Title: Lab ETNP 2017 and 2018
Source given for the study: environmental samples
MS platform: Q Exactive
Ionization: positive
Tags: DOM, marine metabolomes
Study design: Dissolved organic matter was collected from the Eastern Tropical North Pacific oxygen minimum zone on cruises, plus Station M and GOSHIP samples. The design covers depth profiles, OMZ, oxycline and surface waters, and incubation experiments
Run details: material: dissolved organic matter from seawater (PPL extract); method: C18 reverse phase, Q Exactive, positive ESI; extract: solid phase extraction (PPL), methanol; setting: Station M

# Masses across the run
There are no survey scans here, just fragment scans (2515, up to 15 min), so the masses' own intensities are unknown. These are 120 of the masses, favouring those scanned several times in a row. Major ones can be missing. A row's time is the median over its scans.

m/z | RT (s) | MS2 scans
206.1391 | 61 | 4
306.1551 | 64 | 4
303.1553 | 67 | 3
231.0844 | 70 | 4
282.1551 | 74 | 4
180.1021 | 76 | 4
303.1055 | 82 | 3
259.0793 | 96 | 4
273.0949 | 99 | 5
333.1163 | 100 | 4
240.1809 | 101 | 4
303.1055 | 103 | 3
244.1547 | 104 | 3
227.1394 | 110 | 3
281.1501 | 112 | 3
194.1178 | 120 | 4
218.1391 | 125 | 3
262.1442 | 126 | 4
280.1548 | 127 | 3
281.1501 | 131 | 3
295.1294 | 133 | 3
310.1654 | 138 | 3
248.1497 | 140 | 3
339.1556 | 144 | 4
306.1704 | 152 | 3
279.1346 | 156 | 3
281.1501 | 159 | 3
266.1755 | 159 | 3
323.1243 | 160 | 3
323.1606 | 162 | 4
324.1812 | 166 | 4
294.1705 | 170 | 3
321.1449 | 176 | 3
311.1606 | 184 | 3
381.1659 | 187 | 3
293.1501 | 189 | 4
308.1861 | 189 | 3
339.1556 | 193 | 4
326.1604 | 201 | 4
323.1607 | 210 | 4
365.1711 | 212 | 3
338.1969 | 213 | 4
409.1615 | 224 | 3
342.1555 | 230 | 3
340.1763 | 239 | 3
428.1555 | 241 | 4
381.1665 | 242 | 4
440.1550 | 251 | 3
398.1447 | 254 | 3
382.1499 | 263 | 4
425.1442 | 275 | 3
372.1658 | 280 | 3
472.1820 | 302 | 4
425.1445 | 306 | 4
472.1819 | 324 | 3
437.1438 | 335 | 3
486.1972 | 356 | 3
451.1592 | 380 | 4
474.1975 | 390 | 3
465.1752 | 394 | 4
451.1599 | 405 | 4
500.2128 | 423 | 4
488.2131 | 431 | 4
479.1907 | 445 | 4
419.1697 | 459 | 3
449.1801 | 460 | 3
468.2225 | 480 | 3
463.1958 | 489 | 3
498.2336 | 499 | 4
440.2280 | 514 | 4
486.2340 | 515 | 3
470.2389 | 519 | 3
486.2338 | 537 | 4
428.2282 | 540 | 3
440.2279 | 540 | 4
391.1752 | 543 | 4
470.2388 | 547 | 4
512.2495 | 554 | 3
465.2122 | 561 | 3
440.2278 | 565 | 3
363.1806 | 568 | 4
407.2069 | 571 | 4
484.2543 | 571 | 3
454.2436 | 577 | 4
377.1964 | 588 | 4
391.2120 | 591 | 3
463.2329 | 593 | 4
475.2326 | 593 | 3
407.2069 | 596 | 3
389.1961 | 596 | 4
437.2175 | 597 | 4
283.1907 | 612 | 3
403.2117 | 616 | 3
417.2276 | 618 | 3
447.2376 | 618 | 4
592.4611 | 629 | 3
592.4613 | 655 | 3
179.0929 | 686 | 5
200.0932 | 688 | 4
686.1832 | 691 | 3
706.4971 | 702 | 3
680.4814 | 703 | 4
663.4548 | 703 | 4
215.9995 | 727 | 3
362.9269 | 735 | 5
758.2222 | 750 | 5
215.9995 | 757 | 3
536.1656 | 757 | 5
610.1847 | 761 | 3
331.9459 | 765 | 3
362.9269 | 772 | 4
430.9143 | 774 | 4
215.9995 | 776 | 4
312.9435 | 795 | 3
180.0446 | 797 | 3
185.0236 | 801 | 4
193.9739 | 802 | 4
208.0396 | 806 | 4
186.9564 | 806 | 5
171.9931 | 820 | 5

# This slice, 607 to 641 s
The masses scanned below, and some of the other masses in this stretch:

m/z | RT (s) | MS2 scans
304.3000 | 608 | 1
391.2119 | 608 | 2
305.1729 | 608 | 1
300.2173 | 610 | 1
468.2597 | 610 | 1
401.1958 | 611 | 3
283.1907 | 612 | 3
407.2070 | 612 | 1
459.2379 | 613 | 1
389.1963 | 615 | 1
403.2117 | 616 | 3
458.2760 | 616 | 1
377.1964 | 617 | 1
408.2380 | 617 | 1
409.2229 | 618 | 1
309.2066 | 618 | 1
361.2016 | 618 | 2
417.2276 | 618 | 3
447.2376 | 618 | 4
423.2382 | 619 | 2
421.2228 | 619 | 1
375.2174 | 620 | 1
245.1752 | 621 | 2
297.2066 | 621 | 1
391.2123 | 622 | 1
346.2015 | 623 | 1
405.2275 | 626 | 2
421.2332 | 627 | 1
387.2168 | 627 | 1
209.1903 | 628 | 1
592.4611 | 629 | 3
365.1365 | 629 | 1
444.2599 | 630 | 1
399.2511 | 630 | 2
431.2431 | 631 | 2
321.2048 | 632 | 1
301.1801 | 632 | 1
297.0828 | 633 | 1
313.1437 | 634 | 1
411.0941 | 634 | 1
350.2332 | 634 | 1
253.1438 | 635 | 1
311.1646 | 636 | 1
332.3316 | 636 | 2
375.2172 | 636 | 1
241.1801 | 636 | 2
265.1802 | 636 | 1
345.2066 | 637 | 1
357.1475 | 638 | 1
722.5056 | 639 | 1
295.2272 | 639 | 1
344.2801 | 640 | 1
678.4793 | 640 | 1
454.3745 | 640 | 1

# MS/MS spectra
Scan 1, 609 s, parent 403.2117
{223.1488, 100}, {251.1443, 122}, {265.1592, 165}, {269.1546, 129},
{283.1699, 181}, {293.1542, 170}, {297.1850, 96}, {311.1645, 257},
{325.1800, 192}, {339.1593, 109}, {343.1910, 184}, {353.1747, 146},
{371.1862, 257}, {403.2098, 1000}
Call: The ion is C23H31O6+.
Peak formulas, by exact mass:
223.1488 C17H19+
251.1443 C18H19O+
265.1592 C19H21O+
269.1546 C18H21O2+
283.1699 C19H23O2+
293.1542 C20H21O2+
297.1850 C20H25O2+
311.1645 C20H23O3+ loss of C3H8O3
325.1800 C21H25O3+ loss of C2H6O3
339.1593 C21H23O4+
343.1910 C21H27O4+ loss of C2H4O2
353.1747 C22H25O4+
371.1862 C22H27O5+ loss of CH4O
403.2098 C23H31O6+ precursor

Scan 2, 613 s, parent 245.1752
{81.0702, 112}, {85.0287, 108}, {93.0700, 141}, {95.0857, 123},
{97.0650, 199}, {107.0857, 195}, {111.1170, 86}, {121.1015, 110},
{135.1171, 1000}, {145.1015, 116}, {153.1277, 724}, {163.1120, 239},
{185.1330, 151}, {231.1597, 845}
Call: C13H25O4+; most likely C13H24O4 as [M+H]+. No structure assigned. Likely class: Fatty Acyls.
Ranked candidates for C13H24O4 [M+H]+:
0.14 Dimethyl undecanedioate, COC(=O)CCCCCCCCCC(=O)OC
0.04 12-methoxy-12-oxododecanoic acid, COC(=O)CCCCCCCCCCC(=O)O
0.82 none of these
Peak formulas, by exact mass:
81.0702 C6H9+
85.0287 C4H5O2+
93.0700 C7H9+
95.0857 C7H11+
97.0650 C6H9O+
107.0857 C8H11+
111.1170 C8H15+
121.1015 C9H13+
135.1171 C10H15+
145.1015 C11H13+
153.1277 C10H17O+ loss of C3H8O3
163.1120 C11H15O+
231.1597 C12H23O4+ loss of CH2

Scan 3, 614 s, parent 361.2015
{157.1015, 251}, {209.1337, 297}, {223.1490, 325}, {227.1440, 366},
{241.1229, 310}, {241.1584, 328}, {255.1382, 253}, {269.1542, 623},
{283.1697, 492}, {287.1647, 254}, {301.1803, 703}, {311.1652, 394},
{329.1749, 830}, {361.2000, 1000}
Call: The ion is C21H29O5+.
Peak formulas, by exact mass:
157.1015 C12H13+
209.1337 C16H17+
223.1490 C17H19+
227.1440 C16H19O+
241.1229 C16H17O2+
241.1584 C17H21O+
255.1382 C17H19O2+
269.1542 C18H21O2+ loss of C3H8O3
283.1697 C19H23O2+ loss of C2H6O3
287.1647 C18H23O3+ loss of C3H6O2
301.1803 C19H25O3+ loss of C2H4O2
311.1652 C20H23O3+
329.1749 C20H25O4+ loss of CH4O
361.2000 C21H29O5+ precursor

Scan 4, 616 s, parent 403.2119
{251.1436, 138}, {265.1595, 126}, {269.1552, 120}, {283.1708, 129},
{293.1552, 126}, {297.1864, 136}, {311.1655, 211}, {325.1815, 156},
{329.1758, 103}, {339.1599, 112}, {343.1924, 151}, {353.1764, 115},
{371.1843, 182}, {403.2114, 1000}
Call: The ion is C23H31O6+.
Peak formulas, by exact mass:
251.1436 C18H19O+
265.1595 C19H21O+
283.1708 C19H23O2+
293.1552 C20H21O2+
297.1864 C20H25O2+
311.1655 C20H23O3+ loss of C3H8O3
325.1815 C21H25O3+ loss of C2H6O3
329.1758 C20H25O4+ loss of C3H6O2
339.1599 C21H23O4+
353.1764 C22H25O4+
403.2114 C23H31O6+ precursor

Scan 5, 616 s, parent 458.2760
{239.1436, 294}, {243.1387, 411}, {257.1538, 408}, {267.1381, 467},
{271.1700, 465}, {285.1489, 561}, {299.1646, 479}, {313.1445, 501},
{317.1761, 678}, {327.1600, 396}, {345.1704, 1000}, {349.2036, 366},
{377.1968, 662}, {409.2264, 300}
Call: C23H40NO8+; most likely C23H36O8 as [M+NH4]+. No structure assigned.
Peak formulas, by exact mass:
239.1436 C17H19O+
243.1387 C16H19O2+
327.1600 C20H23O4+
345.1704 C20H25O5+
377.1968 C21H29O6+

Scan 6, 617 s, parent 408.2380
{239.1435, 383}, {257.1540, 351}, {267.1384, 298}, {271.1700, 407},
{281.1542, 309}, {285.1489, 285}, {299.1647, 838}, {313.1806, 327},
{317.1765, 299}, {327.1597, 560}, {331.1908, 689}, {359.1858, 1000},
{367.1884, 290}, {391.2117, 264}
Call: C22H34NO6+; most likely C22H30O6 as [M+NH4]+. No structure assigned.
Peak formulas, by exact mass:
257.1540 C17H21O2+
271.1700 C18H23O2+
281.1542 C19H21O2+
299.1647 C19H23O3+
313.1806 C20H25O3+
317.1765 C19H25O4+ loss of C3H9NO2
327.1597 C20H23O4+
331.1908 C20H27O4+ loss of C2H7NO2
359.1858 C21H27O5+
391.2117 C22H31O6+ loss of NH3

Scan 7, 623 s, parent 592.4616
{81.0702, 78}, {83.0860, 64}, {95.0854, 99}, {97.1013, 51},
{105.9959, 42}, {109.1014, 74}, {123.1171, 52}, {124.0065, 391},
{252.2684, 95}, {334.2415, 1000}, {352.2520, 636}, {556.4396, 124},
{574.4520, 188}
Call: C32H66NO6S+; most likely C32H65NO6S as [M+H]+. No structure assigned. Likely class: Fatty Acyls.
Ranked candidates for C32H65NO6S [M+H]+:
0.23 CC(C)CCCCCCCCCCCC(O)C(CS(=O)(=O)O)NC(=O)C(O)CCCCCCCCCCC(C)C
0.03 CCCCCCCCCCCCCCC(O)C(CS(=O)(=O)O)NC(=O)C(O)CCCCCCCCCCCCC
0.74 none of these
Peak formulas, by exact mass:
81.0702 C6H9+
83.0860 C6H11+
95.0854 C7H11+
97.1013 C7H13+
105.9959 C2H4NO2S+
109.1014 C8H13+
123.1171 C9H15+
124.0065 C2H6NO3S+
252.2684 C17H34N+
334.2415 C17H36NO3S+
352.2520 C17H38NO4S+
556.4396 C32H62NO4S+ loss of 2 H2O
574.4520 C32H64NO5S+ loss of H2O

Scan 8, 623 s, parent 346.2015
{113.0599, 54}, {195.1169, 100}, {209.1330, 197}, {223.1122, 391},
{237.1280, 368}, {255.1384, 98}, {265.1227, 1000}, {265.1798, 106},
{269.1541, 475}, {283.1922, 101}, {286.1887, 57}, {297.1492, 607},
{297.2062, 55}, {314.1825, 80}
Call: C20H28NO4+; most likely C20H24O4 as [M+NH4]+. No structure assigned.
Peak formulas, by exact mass:
113.0599 C6H9O2+
195.1169 C15H15+
209.1330 C16H17+
237.1280 C17H17O+
255.1384 C17H19O2+ loss of C3H9NO2
265.1227 C18H17O2+
265.1798 C16H25O3+ loss of C4H3NO
269.1541 C18H21O2+ loss of C2H7NO2
297.1492 C19H21O3+

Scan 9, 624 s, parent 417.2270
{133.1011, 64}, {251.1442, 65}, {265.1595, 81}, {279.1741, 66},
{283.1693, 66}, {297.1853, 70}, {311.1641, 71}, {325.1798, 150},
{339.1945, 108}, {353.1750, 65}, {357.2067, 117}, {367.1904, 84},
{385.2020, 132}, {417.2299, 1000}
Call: The ion is C24H33O6+.
Peak formulas, by exact mass:
133.1011 C10H13+
251.1442 C18H19O+
265.1595 C19H21O+
279.1741 C20H23O+
283.1693 C19H23O2+
297.1853 C20H25O2+
311.1641 C20H23O3+
325.1798 C21H25O3+ loss of C3H8O3
353.1750 C22H25O4+
357.2067 C22H29O4+ loss of C2H4O2
367.1904 C23H27O4+
385.2020 C23H29O5+ loss of CH4O
417.2299 C24H33O6+ precursor

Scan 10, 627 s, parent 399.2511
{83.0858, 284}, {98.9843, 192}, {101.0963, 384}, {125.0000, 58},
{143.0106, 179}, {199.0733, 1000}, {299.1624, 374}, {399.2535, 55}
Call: Tri(butoxyethyl)phosphate, C18H39O7P, [M+H]+, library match (level 2). SMILES O(CCCC)CCOP(=O)(OCCOCCCC)OCCOCCCC. Class: Organic acids and derivatives / Organic phosphoric acids and derivatives.
Peak formulas, by exact mass:
83.0858 C6H11+
98.9843 H4O4P+
101.0963 C6H13O+
125.0000 C2H6O4P+
143.0106 C2H8O5P+
199.0733 C6H16O5P+
299.1624 C12H28O6P+
399.2535 C18H40O7P+ precursor

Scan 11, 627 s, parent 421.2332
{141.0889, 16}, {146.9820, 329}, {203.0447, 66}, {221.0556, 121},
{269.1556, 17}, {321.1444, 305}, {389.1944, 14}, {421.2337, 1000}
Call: Appears at about the same time as scan 10, and the two masses fit one molecule, C18H39O7P, as [M+H]+ there and [M+Na]+ here. The ion is then C18H39NaO7P+.
Ranked candidates for C18H39O7P [M+Na]+:
0.17 Tri(butoxyethyl)phosphate, CCCCOCCOP(=O)(OCCOCCCC)OCCOCCCC
0.83 none of these
Peak formulas, by exact mass:
141.0889 C6H14NaO2+
146.9820 C2H5NaO4P+
203.0447 C6H13NaO4P+
221.0556 C6H15NaO5P+
321.1444 C12H27NaO6P+
421.2337 C18H39NaO7P+ precursor

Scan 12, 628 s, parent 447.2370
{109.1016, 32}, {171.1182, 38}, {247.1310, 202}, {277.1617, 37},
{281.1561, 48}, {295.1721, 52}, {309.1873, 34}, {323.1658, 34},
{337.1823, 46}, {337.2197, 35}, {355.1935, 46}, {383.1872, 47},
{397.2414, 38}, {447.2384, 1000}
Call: Best ion formula, uncertain: C25H35O7+. This scan alone may not settle the call.

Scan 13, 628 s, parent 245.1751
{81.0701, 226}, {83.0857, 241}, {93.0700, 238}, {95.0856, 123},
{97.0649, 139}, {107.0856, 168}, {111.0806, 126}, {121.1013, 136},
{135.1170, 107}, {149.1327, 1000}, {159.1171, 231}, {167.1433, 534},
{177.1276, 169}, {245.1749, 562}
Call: The ion is C13H25O4+.
Peak formulas, by exact mass:
81.0701 C6H9+
83.0857 C6H11+
93.0700 C7H9+
95.0856 C7H11+
97.0649 C6H9O+
107.0856 C8H11+
111.0806 C7H11O+
121.1013 C9H13+
135.1170 C10H15+
149.1327 C11H17+
159.1171 C12H15+
167.1433 C11H19O+ loss of C2H6O3
177.1276 C12H17O+
245.1749 C13H25O4+ precursor

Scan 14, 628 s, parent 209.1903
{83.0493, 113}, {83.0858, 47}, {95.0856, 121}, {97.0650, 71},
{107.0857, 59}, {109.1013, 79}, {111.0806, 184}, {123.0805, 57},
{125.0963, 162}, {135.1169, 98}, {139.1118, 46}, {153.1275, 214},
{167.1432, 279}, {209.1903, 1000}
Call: The ion is C14H25O+.
Peak formulas, by exact mass:
83.0493 C5H7O+
83.0858 C6H11+
95.0856 C7H11+
97.0650 C6H9O+
107.0857 C8H11+
109.1013 C8H13+
111.0806 C7H11O+ loss of C7H14
123.0805 C8H11O+ loss of C6H14
125.0963 C8H13O+ loss of C6H12
135.1169 C10H15+ loss of C4H10O
139.1118 C9H15O+ loss of C5H10
153.1275 C10H17O+ loss of C4H8
167.1432 C11H19O+ loss of C3H6
209.1903 C14H25O+ precursor

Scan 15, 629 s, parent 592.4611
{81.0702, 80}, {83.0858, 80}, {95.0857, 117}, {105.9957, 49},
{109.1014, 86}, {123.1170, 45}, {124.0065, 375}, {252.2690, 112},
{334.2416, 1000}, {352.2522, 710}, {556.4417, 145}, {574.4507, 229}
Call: C32H66NO6S+; most likely C32H65NO6S as [M+H]+. No structure assigned. Likely class: Fatty Acyls.
Ranked candidates for C32H65NO6S [M+H]+:
0.23 CC(C)CCCCCCCCCCCC(O)C(CS(=O)(=O)O)NC(=O)C(O)CCCCCCCCCCC(C)C
0.03 CCCCCCCCCCCCCCC(O)C(CS(=O)(=O)O)NC(=O)C(O)CCCCCCCCCCCCC
0.74 none of these
Peak formulas, by exact mass:
81.0702 C6H9+
83.0858 C6H11+
95.0857 C7H11+
105.9957 C2H4NO2S+
109.1014 C8H13+
123.1170 C9H15+
124.0065 C2H6NO3S+
252.2690 C17H34N+
334.2416 C17H36NO3S+
352.2522 C17H38NO4S+
556.4417 C32H62NO4S+ loss of 2 H2O
574.4507 C32H64NO5S+ loss of H2O

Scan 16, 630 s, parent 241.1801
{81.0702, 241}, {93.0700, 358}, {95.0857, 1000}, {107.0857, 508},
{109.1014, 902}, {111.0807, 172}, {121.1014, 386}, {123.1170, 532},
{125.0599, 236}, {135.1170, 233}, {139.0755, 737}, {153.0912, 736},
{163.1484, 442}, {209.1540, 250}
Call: The ion is C14H25O3+.
Peak formulas, by exact mass:
81.0702 C6H9+
93.0700 C7H9+
95.0857 C7H11+
107.0857 C8H11+
109.1014 C8H13+
111.0807 C7H11O+
121.1014 C9H13+
123.1170 C9H15+
125.0599 C7H9O2+
135.1170 C10H15+
139.0755 C8H11O2+
153.0912 C9H13O2+ loss of C5H12O
163.1484 C12H19+ loss of C2H6O3
209.1540 C13H21O2+ loss of CH4O

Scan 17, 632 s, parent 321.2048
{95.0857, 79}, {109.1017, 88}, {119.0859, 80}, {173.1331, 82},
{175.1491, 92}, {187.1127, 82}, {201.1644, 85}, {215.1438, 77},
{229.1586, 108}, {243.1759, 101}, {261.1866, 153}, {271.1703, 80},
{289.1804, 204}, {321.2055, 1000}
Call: The ion is C19H29O4+.
Peak formulas, by exact mass:
95.0857 C7H11+
109.1017 C8H13+
119.0859 C9H11+
173.1331 C13H17+
175.1491 C13H19+
187.1127 C13H15O+
201.1644 C15H21+
215.1438 C15H19O+
229.1586 C16H21O+ loss of C3H8O3
271.1703 C18H23O2+
289.1804 C18H25O3+ loss of CH4O
321.2055 C19H29O4+ precursor

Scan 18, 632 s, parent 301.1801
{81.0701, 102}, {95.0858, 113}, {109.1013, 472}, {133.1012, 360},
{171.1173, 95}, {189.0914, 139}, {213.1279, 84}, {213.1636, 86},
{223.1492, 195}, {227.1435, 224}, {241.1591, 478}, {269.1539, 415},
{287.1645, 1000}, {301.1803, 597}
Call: The ion is C19H25O3+.
Peak formulas, by exact mass:
81.0701 C6H9+
95.0858 C7H11+
109.1013 C8H13+
133.1012 C10H13+
171.1173 C13H15+
189.0914 C12H13O2+
213.1279 C15H17O+ loss of C4H8O2
213.1636 C16H21+ loss of C3H4O3
223.1492 C17H19+ loss of C2H6O3
227.1435 C16H19O+ loss of C3H6O2
241.1591 C17H21O+ loss of C2H4O2
269.1539 C18H21O2+ loss of CH4O
287.1645 C18H23O3+ loss of CH2
301.1803 C19H25O3+ precursor

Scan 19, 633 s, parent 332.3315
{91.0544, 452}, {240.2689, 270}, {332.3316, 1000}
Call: Benzyl-dimethyl-tetradecylammonium, CCCCCCCCCCCCCC[N+](C)(C)Cc1ccccc1 or a close isomer (C23H42N, [M]+). Likely class: Benzene and substituted derivatives.
Peak formulas, by exact mass:
91.0544 C7H7+
240.2689 C16H34N+ loss of C7H8
332.3316 C23H42N+ precursor

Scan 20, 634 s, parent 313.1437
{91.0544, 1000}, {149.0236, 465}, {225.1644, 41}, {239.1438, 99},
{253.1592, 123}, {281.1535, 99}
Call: The ion is C19H21O4+. Likely class: Benzene and substituted derivatives.
Peak formulas, by exact mass:
91.0544 C7H7+
149.0236 C8H5O3+
225.1644 C17H21+ loss of C2O4
239.1438 C17H19O+ loss of C2H2O3

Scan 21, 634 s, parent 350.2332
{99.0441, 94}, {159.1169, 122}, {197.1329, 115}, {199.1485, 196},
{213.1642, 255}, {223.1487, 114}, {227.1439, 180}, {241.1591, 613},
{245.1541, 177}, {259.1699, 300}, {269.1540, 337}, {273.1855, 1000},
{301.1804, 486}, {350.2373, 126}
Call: C20H32NO4+; most likely C20H28O4 as [M+NH4]+. No structure assigned.
Peak formulas, by exact mass:
99.0441 C5H7O2+
159.1169 C12H15+
199.1485 C15H19+
213.1642 C16H21+
223.1487 C17H19+
241.1591 C17H21O+
245.1541 C16H21O2+
259.1699 C17H23O2+ loss of C3H9NO2
269.1540 C18H21O2+
273.1855 C18H25O2+ loss of C2H7NO2
301.1804 C19H25O3+
350.2373 C20H32NO4+ precursor

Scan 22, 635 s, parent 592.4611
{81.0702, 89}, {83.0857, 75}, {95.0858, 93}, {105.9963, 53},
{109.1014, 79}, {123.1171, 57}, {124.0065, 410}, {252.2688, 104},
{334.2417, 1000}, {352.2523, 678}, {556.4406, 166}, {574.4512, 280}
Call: C32H66NO6S+; most likely C32H65NO6S as [M+H]+. No structure assigned. Likely class: Fatty Acyls.
Ranked candidates for C32H65NO6S [M+H]+:
0.23 CC(C)CCCCCCCCCCCC(O)C(CS(=O)(=O)O)NC(=O)C(O)CCCCCCCCCCC(C)C
0.03 CCCCCCCCCCCCCCC(O)C(CS(=O)(=O)O)NC(=O)C(O)CCCCCCCCCCCCC
0.74 none of these
Peak formulas, by exact mass:
81.0702 C6H9+
83.0857 C6H11+
95.0858 C7H11+
105.9963 C2H4NO2S+
109.1014 C8H13+
123.1171 C9H15+
124.0065 C2H6NO3S+
252.2688 C17H34N+
334.2417 C17H36NO3S+
352.2523 C17H38NO4S+
556.4406 C32H62NO4S+ loss of 2 H2O
574.4512 C32H64NO5S+ loss of H2O

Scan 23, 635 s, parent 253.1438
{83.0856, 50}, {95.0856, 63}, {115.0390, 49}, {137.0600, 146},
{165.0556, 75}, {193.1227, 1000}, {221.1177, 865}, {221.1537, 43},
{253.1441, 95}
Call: The ion is C14H21O4+. Possibly formed in the source.
Peak formulas, by exact mass:
83.0856 C6H11+
95.0856 C7H11+
115.0390 C5H7O3+
137.0600 C8H9O2+
165.0556 C9H9O3+ loss of C5H12O
193.1227 C12H17O2+ loss of C2H4O2
221.1177 C13H17O3+ loss of CH4O
253.1441 C14H21O4+ precursor

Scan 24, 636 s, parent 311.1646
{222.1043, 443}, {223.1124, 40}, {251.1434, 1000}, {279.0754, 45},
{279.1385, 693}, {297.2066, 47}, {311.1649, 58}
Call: The ion is C20H23O3+.
Peak formulas, by exact mass:
222.1043 C16H14O+•
223.1124 C16H15O+ loss of C4H8O2
251.1434 C18H19O+ loss of C2H4O2
279.1385 C19H19O2+ loss of CH4O
311.1649 C20H23O3+ precursor

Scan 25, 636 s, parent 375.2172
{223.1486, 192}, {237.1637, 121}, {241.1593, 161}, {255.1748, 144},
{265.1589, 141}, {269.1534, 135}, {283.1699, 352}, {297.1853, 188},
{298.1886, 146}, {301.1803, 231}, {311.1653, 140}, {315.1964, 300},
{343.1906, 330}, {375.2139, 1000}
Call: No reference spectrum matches. Ranked ion formulas (unconfirmed): C22H31O5+, score 0.69. Assuming C22H31O5+: peaks explained: 343.1906 C21H27O4+, 315.1964 C20H27O3+, 311.1653 C20H23O3+, 301.1803 C19H25O3+, 297.1853 C20H25O2+, 283.1699 C19H23O2+, 269.1534 C18H21O2+, 265.1589 C19H21O+, 255.1748 C18H23O+, 241.1593 C17H21O+, 237.1637 C18H21+, 223.1486 C17H19+. Neutral losses: CH4O to 343.1906, C2H4O2 to 315.1964.

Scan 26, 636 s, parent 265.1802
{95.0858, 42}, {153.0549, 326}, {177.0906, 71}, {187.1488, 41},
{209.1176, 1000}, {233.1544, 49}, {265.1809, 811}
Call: The ion is C16H25O3+. Likely class: Benzene and substituted derivatives. Possibly formed in the source.
Peak formulas, by exact mass:
95.0858 C7H11+
153.0549 C8H9O3+
177.0906 C11H13O2+ loss of C5H12O
187.1488 C14H19+ loss of C2H6O3
209.1176 C12H17O3+ loss of C4H8
233.1544 C15H21O2+ loss of CH4O
265.1809 C16H25O3+ precursor

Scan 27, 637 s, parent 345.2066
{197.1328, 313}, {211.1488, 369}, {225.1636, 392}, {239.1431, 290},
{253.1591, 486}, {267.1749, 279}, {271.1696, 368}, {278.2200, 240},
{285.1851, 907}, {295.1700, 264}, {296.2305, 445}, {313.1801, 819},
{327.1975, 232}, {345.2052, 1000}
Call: The ion is C21H29O4+.
Peak formulas, by exact mass:
197.1328 C15H17+
211.1488 C16H19+
225.1636 C17H21+
239.1431 C17H19O+
253.1591 C18H21O+ loss of C3H8O3
267.1749 C19H23O+ loss of C2H6O3
271.1696 C18H23O2+ loss of C3H6O2
285.1851 C19H25O2+ loss of C2H4O2
295.1700 C20H23O2+
313.1801 C20H25O3+ loss of CH4O
345.2052 C21H29O4+ precursor

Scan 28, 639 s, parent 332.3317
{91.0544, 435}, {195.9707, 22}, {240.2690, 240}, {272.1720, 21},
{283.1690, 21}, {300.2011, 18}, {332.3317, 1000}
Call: Benzyl-dimethyl-tetradecylammonium, CCCCCCCCCCCCCC[N+](C)(C)Cc1ccccc1 or a close isomer (C23H42N, [M]+). Likely class: Benzene and substituted derivatives.
Peak formulas, by exact mass:
91.0544 C7H7+
240.2690 C16H34N+ loss of C7H8
332.3317 C23H42N+ precursor

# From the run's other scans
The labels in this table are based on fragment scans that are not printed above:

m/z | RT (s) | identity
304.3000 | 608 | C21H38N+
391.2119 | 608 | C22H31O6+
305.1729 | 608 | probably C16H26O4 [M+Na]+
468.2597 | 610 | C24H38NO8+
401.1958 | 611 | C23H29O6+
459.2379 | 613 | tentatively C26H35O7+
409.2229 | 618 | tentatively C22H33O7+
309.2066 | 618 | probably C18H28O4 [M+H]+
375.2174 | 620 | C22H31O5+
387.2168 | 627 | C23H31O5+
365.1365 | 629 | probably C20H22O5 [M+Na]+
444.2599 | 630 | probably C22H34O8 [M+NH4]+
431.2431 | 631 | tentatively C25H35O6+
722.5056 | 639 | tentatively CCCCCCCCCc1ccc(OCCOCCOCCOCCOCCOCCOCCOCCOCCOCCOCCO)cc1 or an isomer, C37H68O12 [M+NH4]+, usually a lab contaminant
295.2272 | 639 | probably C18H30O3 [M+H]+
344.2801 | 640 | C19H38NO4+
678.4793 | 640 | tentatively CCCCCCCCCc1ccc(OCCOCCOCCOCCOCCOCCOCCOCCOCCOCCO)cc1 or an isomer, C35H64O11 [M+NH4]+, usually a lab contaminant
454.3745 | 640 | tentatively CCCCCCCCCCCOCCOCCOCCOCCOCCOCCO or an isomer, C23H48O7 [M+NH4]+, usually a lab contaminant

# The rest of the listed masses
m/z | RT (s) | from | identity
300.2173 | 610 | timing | probably [M+NH4]+ of the molecule that gives 305.1729 (C16H26O4)
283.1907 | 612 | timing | probably [M+H]+ of the molecule that gives 305.1729 (C16H26O4)
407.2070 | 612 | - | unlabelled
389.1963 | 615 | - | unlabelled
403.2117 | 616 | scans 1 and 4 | C23H31O6+
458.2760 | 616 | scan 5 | probably C23H36O8 [M+NH4]+
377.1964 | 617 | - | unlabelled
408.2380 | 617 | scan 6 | probably C22H30O6 [M+NH4]+
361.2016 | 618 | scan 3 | C21H29O5+
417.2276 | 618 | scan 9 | C24H33O6+
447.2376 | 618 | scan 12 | tentatively C25H35O7+
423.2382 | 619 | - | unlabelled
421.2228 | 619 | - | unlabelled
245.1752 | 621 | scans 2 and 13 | probably C13H24O4 [M+H]+
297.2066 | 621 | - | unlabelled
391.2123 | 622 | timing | probably [M+H]+ of the molecule that gives 408.2380 (C22H30O6)
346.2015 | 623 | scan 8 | probably C20H24O4 [M+NH4]+
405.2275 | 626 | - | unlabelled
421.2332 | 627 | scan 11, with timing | probably [M+Na]+ of the molecule that gives 399.2511 (putatively Tri(butoxyethyl)phosphate), usually a lab contaminant
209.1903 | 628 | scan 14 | C14H25O+
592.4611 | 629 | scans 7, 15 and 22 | probably C32H65NO6S [M+H]+
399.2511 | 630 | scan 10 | putatively Tri(butoxyethyl)phosphate, C18H39O7P [M+H]+, usually a lab contaminant
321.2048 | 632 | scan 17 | C19H29O4+
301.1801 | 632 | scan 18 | C19H25O3+
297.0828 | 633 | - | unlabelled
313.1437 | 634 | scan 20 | C19H21O4+
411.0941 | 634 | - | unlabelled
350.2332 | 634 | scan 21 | probably C20H28O4 [M+NH4]+
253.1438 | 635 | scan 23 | C14H21O4+
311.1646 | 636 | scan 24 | C20H23O3+
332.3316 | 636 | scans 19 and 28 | Benzyl-dimethyl-tetradecylammonium or an isomer, C23H42N [M]+, usually a lab contaminant
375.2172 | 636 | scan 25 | unlabelled
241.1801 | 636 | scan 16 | C14H25O3+
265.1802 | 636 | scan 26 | C16H25O3+
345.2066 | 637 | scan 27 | C21H29O4+
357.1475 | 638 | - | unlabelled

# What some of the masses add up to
- At 608 s, 3 masses probably come from one molecule, C16H26O4: 305.1729 [M+Na]+, 283.1907 [M+H]+ and 300.2173 [M+NH4]+.
- At 617 s, 2 masses probably come from one molecule, C22H30O6: 408.2380 [M+NH4]+ and 391.2123 [M+H]+.
- At 630 s, 2 masses probably come from one molecule, putatively Tri(butoxyethyl)phosphate (C18H39O7P), usually a lab contaminant: 399.2511 [M+H]+ and 421.2332 [M+Na]+.